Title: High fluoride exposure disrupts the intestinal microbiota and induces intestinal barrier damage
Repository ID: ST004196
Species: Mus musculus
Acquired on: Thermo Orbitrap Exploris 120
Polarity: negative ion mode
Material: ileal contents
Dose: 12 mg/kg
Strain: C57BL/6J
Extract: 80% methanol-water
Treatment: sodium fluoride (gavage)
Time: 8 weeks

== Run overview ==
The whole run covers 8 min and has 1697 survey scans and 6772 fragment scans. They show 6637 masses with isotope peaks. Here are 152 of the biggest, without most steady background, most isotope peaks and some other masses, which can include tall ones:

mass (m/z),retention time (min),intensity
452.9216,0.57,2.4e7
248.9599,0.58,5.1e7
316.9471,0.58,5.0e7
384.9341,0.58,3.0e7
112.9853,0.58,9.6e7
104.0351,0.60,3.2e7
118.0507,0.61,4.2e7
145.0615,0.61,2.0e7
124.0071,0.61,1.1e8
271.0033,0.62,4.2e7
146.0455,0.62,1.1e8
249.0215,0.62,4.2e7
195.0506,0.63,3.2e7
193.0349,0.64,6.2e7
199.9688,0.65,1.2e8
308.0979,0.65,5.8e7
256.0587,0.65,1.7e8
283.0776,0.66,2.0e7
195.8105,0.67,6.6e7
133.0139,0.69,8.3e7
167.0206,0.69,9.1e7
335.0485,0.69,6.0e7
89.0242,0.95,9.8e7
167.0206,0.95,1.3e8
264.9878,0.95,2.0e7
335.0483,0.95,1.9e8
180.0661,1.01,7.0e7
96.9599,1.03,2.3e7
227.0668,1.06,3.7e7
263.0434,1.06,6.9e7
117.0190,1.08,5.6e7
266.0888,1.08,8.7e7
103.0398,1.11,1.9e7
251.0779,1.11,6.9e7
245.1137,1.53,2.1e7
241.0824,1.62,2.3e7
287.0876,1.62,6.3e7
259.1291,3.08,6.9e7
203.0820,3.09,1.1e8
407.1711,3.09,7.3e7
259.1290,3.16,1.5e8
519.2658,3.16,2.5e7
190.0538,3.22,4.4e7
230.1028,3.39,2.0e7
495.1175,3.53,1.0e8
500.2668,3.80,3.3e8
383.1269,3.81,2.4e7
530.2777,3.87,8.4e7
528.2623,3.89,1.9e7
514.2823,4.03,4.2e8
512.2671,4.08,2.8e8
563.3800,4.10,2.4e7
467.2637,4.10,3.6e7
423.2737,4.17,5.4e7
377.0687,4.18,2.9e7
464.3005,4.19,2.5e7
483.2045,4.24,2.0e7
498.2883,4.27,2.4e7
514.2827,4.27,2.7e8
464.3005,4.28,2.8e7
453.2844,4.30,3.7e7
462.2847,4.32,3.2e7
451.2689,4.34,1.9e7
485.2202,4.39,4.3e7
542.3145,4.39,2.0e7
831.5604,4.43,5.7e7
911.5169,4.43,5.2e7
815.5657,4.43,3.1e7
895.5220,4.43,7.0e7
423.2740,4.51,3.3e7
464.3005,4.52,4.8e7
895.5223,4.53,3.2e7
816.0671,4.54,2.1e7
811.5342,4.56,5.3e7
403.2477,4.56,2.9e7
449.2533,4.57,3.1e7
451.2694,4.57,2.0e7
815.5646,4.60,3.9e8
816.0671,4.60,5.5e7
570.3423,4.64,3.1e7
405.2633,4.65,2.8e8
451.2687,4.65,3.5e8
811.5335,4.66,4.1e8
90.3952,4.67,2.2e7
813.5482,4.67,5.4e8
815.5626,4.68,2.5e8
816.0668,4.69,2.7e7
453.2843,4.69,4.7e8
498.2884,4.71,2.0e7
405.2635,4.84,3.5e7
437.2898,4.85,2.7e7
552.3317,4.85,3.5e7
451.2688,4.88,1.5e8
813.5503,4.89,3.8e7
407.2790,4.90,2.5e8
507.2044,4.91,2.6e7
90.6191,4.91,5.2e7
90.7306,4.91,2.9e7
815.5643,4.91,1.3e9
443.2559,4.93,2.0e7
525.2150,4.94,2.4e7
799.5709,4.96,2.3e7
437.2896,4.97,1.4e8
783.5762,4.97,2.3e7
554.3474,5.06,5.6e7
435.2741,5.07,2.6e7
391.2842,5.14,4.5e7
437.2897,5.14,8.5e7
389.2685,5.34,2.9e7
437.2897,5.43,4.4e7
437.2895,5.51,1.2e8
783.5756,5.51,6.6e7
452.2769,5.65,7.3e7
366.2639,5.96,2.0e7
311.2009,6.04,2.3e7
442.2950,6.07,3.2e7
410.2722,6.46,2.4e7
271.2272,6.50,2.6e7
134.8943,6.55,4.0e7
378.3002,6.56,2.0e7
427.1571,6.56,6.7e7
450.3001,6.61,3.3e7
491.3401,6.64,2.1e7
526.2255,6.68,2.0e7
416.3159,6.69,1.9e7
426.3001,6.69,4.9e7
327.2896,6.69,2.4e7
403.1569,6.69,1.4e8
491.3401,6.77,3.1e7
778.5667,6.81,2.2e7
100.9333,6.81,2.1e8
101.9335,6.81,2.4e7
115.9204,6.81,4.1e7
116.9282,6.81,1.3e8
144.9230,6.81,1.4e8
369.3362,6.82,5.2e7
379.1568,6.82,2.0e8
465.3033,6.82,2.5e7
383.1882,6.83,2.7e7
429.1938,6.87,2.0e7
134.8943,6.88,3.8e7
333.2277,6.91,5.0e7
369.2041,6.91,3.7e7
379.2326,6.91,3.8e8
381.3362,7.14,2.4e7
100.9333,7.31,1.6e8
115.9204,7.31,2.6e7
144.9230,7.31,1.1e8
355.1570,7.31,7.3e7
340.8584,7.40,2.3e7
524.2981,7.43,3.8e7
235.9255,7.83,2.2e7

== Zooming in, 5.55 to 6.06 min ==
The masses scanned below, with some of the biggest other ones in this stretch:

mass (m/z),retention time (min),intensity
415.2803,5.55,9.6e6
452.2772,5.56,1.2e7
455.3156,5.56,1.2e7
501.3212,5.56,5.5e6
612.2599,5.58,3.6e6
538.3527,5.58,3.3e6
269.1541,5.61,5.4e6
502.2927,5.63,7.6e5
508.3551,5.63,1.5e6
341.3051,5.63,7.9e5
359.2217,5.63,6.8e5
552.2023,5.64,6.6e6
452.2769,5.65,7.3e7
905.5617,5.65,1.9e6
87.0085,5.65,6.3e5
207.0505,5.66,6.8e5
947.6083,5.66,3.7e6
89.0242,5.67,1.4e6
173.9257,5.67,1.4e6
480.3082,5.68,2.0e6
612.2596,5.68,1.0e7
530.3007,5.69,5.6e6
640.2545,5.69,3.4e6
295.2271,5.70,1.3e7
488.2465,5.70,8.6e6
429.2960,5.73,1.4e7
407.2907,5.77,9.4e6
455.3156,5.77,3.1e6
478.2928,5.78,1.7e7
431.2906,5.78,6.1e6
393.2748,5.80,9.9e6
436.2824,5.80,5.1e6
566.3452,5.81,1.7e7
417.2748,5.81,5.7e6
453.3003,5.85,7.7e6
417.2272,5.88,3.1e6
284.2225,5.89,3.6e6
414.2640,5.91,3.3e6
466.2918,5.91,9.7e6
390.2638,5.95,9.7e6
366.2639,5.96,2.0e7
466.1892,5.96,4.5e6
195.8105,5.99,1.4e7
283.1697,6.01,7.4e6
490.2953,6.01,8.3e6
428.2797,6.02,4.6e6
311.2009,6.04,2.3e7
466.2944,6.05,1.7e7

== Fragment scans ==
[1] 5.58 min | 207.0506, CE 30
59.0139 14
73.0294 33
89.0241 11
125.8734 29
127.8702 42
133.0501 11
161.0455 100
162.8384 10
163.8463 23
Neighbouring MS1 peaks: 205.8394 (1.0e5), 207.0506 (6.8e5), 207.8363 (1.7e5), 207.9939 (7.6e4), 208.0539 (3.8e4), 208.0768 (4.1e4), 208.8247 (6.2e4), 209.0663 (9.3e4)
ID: The ion is C7H11O7-.
Annotated peaks:
59.0139 = C2H3O2-
73.0294 = C3H5O2-
89.0241 = C3H5O3-
133.0501 = C5H9O4-
161.0455 = C6H9O5-

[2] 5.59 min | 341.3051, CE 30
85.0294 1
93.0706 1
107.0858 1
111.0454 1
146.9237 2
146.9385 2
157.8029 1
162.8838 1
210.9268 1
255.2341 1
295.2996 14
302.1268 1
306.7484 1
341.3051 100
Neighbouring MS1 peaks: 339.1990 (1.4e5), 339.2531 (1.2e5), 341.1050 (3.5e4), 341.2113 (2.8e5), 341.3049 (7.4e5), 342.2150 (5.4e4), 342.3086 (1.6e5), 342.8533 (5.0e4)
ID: The ion is C21H41O3-. Class: Fatty Acyls.
Annotated peaks:
85.0294 = C4H5O2-
93.0706 = C7H9-
107.0858 = C8H11-
111.0454 = C6H7O2-
295.2996 = C20H39O-
341.3051 = precursor

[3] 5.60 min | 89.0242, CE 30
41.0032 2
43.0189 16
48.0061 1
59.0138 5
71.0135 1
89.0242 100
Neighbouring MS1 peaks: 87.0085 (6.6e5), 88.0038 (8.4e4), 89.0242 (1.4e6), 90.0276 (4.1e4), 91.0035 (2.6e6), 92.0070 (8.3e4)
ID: The ion is C3H5O3-.
Annotated peaks:
41.0032 = C2HO-
43.0189 = C2H3O-
59.0138 = C2H3O2-
71.0135 = C3H3O2-
89.0242 = precursor

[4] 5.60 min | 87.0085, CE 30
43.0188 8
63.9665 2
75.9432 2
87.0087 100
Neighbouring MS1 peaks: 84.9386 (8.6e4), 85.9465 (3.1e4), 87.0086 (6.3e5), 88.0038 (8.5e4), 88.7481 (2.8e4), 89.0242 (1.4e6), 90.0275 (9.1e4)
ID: The ion is C3H3O3-.
Annotated peaks:
43.0188 = C2H3O-
87.0087 = precursor

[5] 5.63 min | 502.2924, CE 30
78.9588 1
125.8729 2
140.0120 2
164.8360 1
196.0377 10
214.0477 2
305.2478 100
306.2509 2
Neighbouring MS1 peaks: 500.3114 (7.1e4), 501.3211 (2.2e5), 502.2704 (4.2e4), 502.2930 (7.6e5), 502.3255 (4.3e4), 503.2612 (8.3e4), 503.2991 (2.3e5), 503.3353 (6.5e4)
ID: Fragments are those of a lysophosphatidylethanolamine. Mass fits LPE 20:3, C25H46NO7P, as [M-H]-. The chain is known only by its carbons and double bonds.
Annotated peaks:
196.0377 = C5H11NO5P-
305.2478 = C20H33O2-

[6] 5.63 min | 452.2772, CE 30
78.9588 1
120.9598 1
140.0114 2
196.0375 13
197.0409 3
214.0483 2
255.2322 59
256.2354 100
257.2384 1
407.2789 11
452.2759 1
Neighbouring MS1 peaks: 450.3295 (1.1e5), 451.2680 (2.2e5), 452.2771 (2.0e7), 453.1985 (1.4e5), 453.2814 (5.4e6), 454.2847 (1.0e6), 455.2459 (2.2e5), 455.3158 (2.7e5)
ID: LPE 16:0, C21H44NO7P, [M-H]-; lysophosphatidylethanolamine by its class-specific fragments. Branching and the place of the chain on the backbone are not determined.
Annotated peaks:
196.0375 = C5H11NO5P-
255.2322 = C16H31O2-
452.2759 = precursor

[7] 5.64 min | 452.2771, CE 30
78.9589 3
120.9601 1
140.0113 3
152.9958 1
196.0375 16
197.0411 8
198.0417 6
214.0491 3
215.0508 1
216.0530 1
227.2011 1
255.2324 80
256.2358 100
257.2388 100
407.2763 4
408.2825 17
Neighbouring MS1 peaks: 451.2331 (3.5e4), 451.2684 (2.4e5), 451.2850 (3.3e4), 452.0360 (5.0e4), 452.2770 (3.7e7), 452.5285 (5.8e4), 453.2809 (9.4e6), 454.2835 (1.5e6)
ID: [M-H]- of LPE 16:0, C21H44NO7P (rule-based lipid annotation). The spectrum gives chain length, not branching or attachment site.
Annotated peaks:
196.0375 = C5H11NO5P-
255.2324 = C16H31O2-

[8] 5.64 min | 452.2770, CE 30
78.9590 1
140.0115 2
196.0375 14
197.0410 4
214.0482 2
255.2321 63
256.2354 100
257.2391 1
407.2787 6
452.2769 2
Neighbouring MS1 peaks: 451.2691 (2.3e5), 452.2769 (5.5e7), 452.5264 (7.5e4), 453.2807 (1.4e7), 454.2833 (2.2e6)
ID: Level 3: LPE 16:0 | C21H44NO7P | [M-H]-.
Annotated peaks:
196.0375 = C5H11NO5P-
255.2321 = C16H31O2-
452.2769 = precursor

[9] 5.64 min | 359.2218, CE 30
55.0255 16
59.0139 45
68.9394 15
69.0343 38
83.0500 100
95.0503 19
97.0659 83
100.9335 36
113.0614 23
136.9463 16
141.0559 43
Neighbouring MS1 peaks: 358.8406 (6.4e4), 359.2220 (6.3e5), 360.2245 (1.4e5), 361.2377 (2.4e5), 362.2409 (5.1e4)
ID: C22H31O4-; most likely C22H32O4 as [M-H]-. No structure assigned.
Annotated peaks:
59.0139 = C2H3O2-
69.0343 = C4H5O-
83.0500 = C5H7O-
95.0503 = C6H7O-
97.0659 = C6H9O-
113.0614 = C6H9O2-
141.0559 = C7H9O3-

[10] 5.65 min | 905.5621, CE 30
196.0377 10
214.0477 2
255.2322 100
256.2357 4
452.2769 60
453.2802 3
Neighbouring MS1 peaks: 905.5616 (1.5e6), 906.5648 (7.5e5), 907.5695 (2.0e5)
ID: Elutes with scan 6, and the two masses fit one molecule, C21H44NO7P, as [M-H]- there and [2M-H]- here. That would make the ion C42H87N2O14P2-.
Annotated peaks:
196.0377 = C5H11NO5P-
255.2322 = C16H31O2-
452.2769 = C21H43NO7P-

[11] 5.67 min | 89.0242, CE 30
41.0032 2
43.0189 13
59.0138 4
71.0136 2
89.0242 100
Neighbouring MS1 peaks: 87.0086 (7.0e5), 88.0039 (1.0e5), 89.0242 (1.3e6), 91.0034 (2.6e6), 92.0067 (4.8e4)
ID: The ion is C3H5O3-.
Annotated peaks:
41.0032 = C2HO-
43.0189 = C2H3O-
59.0138 = C2H3O2-
71.0136 = C3H3O2-
89.0242 = precursor

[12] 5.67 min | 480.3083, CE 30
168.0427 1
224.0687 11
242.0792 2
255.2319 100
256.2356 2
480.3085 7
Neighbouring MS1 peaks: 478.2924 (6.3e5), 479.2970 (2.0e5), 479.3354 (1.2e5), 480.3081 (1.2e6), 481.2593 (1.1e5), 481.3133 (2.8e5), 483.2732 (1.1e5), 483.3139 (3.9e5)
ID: The ion is C23H47NO7P-. Class: Glycerophospholipids.
Annotated peaks:
224.0687 = C7H15NO5P-
255.2319 = C16H31O2-
480.3085 = precursor

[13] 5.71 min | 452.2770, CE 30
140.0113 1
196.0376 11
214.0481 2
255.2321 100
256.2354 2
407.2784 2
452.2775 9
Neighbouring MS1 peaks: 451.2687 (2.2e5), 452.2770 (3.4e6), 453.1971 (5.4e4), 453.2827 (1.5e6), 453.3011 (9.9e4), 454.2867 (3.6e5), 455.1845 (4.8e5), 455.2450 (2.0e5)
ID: [M-H]- of LPE 16:0, C21H44NO7P (rule-based lipid annotation).
Annotated peaks:
196.0376 = C5H11NO5P-
255.2321 = C16H31O2-
452.2775 = precursor

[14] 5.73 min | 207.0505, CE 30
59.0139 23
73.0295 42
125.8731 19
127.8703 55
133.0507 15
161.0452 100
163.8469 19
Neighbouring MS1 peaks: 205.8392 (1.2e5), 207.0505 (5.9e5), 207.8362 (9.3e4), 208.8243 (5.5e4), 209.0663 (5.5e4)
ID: The ion is C7H11O7-.
Annotated peaks:
59.0139 = C2H3O2-
73.0295 = C3H5O2-
133.0507 = C5H9O4-
161.0452 = C6H9O5-

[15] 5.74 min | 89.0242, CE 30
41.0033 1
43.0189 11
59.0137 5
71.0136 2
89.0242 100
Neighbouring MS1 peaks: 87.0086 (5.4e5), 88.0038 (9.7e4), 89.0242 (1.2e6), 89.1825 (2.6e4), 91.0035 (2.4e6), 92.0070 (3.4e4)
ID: The ion is C3H5O3-.
Annotated peaks:
41.0033 = C2HO-
43.0189 = C2H3O-
59.0137 = C2H3O2-
71.0136 = C3H3O2-
89.0242 = precursor

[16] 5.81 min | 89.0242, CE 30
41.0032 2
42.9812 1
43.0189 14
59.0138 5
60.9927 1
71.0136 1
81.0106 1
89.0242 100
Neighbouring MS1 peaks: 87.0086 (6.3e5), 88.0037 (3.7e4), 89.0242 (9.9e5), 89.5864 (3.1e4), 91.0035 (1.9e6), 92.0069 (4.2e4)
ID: The ion is C3H5O3-. May be an in-source fragment.
Annotated peaks:
41.0032 = C2HO-
43.0189 = C2H3O-
59.0138 = C2H3O2-
60.9927 = CHO3-
71.0136 = C3H3O2-
89.0242 = precursor

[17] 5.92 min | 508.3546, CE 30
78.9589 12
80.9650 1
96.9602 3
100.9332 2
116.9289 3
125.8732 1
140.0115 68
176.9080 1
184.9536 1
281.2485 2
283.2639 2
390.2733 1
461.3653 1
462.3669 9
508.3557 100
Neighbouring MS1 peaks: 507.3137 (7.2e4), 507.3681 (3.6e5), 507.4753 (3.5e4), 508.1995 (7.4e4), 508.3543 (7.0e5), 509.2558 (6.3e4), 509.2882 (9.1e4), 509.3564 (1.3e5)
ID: Tentatively CC(C)CCCC(C)C1CCC2C3CC=C4CC(OP(=O)(O)OCCN)CCC4(C)C3CCC12C (C29H52NO4P, [M-H]-).
Annotated peaks:
78.9589 = O3P-
140.0115 = C2H7NO4P-
508.3557 = precursor
Candidates for C29H52NO4P [M-H]-, with the chance of each:
CC(C)CCCC(C)C1CCC2C3CC=C4CC(OP(=O)(O)OCCN)CCC4(C)C3CCC12C 55%
none of these 45%

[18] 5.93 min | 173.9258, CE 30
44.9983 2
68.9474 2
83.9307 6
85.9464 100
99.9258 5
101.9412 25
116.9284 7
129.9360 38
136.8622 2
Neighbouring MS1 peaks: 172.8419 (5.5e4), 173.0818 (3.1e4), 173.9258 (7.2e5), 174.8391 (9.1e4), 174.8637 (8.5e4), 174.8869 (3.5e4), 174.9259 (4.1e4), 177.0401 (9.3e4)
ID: Reads as inorganic or metal-containing ion.

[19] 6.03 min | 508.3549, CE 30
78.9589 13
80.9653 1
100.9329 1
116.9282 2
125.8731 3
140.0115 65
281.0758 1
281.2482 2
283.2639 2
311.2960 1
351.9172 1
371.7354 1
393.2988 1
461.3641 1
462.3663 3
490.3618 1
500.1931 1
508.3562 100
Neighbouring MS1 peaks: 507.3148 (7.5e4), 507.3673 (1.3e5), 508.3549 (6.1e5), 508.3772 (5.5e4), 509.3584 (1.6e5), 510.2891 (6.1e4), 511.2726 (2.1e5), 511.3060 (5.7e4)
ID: Tentatively CC(C)CCCC(C)C1CCC2C3CC=C4CC(OP(=O)(O)OCCN)CCC4(C)C3CCC12C (C29H52NO4P, [M-H]-).
Annotated peaks:
78.9589 = O3P-
140.0115 = C2H7NO4P-
508.3562 = precursor
Candidates for C29H52NO4P [M-H]-, with the chance of each:
CC(C)CCCC(C)C1CCC2C3CC=C4CC(OP(=O)(O)OCCN)CCC4(C)C3CCC12C 56%
none of these 44%

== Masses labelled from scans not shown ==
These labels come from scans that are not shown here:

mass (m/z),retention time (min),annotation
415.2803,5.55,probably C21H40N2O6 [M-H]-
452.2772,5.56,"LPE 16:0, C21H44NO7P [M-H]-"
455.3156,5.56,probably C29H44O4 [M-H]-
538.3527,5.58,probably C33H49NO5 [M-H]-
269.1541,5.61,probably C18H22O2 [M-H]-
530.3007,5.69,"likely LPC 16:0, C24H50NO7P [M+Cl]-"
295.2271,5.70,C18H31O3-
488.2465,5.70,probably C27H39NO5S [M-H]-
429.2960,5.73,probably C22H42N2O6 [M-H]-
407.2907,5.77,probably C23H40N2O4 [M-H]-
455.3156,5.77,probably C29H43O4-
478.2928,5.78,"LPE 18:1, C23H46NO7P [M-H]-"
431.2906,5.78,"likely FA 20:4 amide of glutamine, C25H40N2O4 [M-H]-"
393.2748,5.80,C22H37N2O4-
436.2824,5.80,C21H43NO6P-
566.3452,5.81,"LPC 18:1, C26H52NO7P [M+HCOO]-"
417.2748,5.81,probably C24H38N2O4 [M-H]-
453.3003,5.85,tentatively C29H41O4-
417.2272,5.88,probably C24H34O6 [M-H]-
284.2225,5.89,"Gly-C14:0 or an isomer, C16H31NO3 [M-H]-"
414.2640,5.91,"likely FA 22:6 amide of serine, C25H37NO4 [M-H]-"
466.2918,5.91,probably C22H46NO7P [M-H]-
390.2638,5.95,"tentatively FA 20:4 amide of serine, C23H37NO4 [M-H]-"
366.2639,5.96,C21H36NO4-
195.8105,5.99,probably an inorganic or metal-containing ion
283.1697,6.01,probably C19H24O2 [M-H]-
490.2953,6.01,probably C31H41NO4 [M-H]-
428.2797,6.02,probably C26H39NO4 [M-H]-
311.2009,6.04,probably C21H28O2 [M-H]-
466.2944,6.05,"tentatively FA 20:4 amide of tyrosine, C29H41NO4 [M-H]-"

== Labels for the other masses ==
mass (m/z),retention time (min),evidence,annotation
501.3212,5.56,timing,probably [M+HCOO]- of the molecule that gives 455.3156 (C29H44O4)
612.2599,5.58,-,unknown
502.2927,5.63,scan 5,"LPE 20:3, C25H46NO7P [M-H]-"
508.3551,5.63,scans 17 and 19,"tentatively CC(C)CCCC(C)C1CCC2C3CC=C4CC(OP(=O)(O)OCCN)CCC4(C)C3CCC12C, C29H52NO4P [M-H]-"
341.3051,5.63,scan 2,C21H41O3-
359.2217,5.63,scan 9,probably C22H32O4 [M-H]-
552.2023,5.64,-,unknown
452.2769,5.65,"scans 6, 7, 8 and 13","LPE 16:0, C21H44NO7P [M-H]-"
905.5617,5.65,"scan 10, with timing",probably [2M-H]- of the molecule that gives 452.2769 (LPE 16:0)
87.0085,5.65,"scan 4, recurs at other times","C3H3O3- (perhaps background, or a peak's tail)"
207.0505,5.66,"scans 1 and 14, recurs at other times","C7H11O7- (perhaps background, or a peak's tail)"
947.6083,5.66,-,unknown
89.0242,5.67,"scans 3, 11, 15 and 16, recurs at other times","C3H5O3- (perhaps background, or a peak's tail)"
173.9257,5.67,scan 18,probably an inorganic or metal-containing ion
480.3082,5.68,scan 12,C23H47NO7P-
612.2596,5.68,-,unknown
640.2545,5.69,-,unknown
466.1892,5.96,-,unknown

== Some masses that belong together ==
- At 5.56 min, 2 masses probably come from one molecule, C29H44O4: 455.3156 [M-H]- and 501.3212 [M+HCOO]-.
- At 5.65 min, 2 masses probably come from one molecule, LPE 16:0 (C21H44NO7P): 452.2769 [M-H]- and 905.5617 [2M-H]-.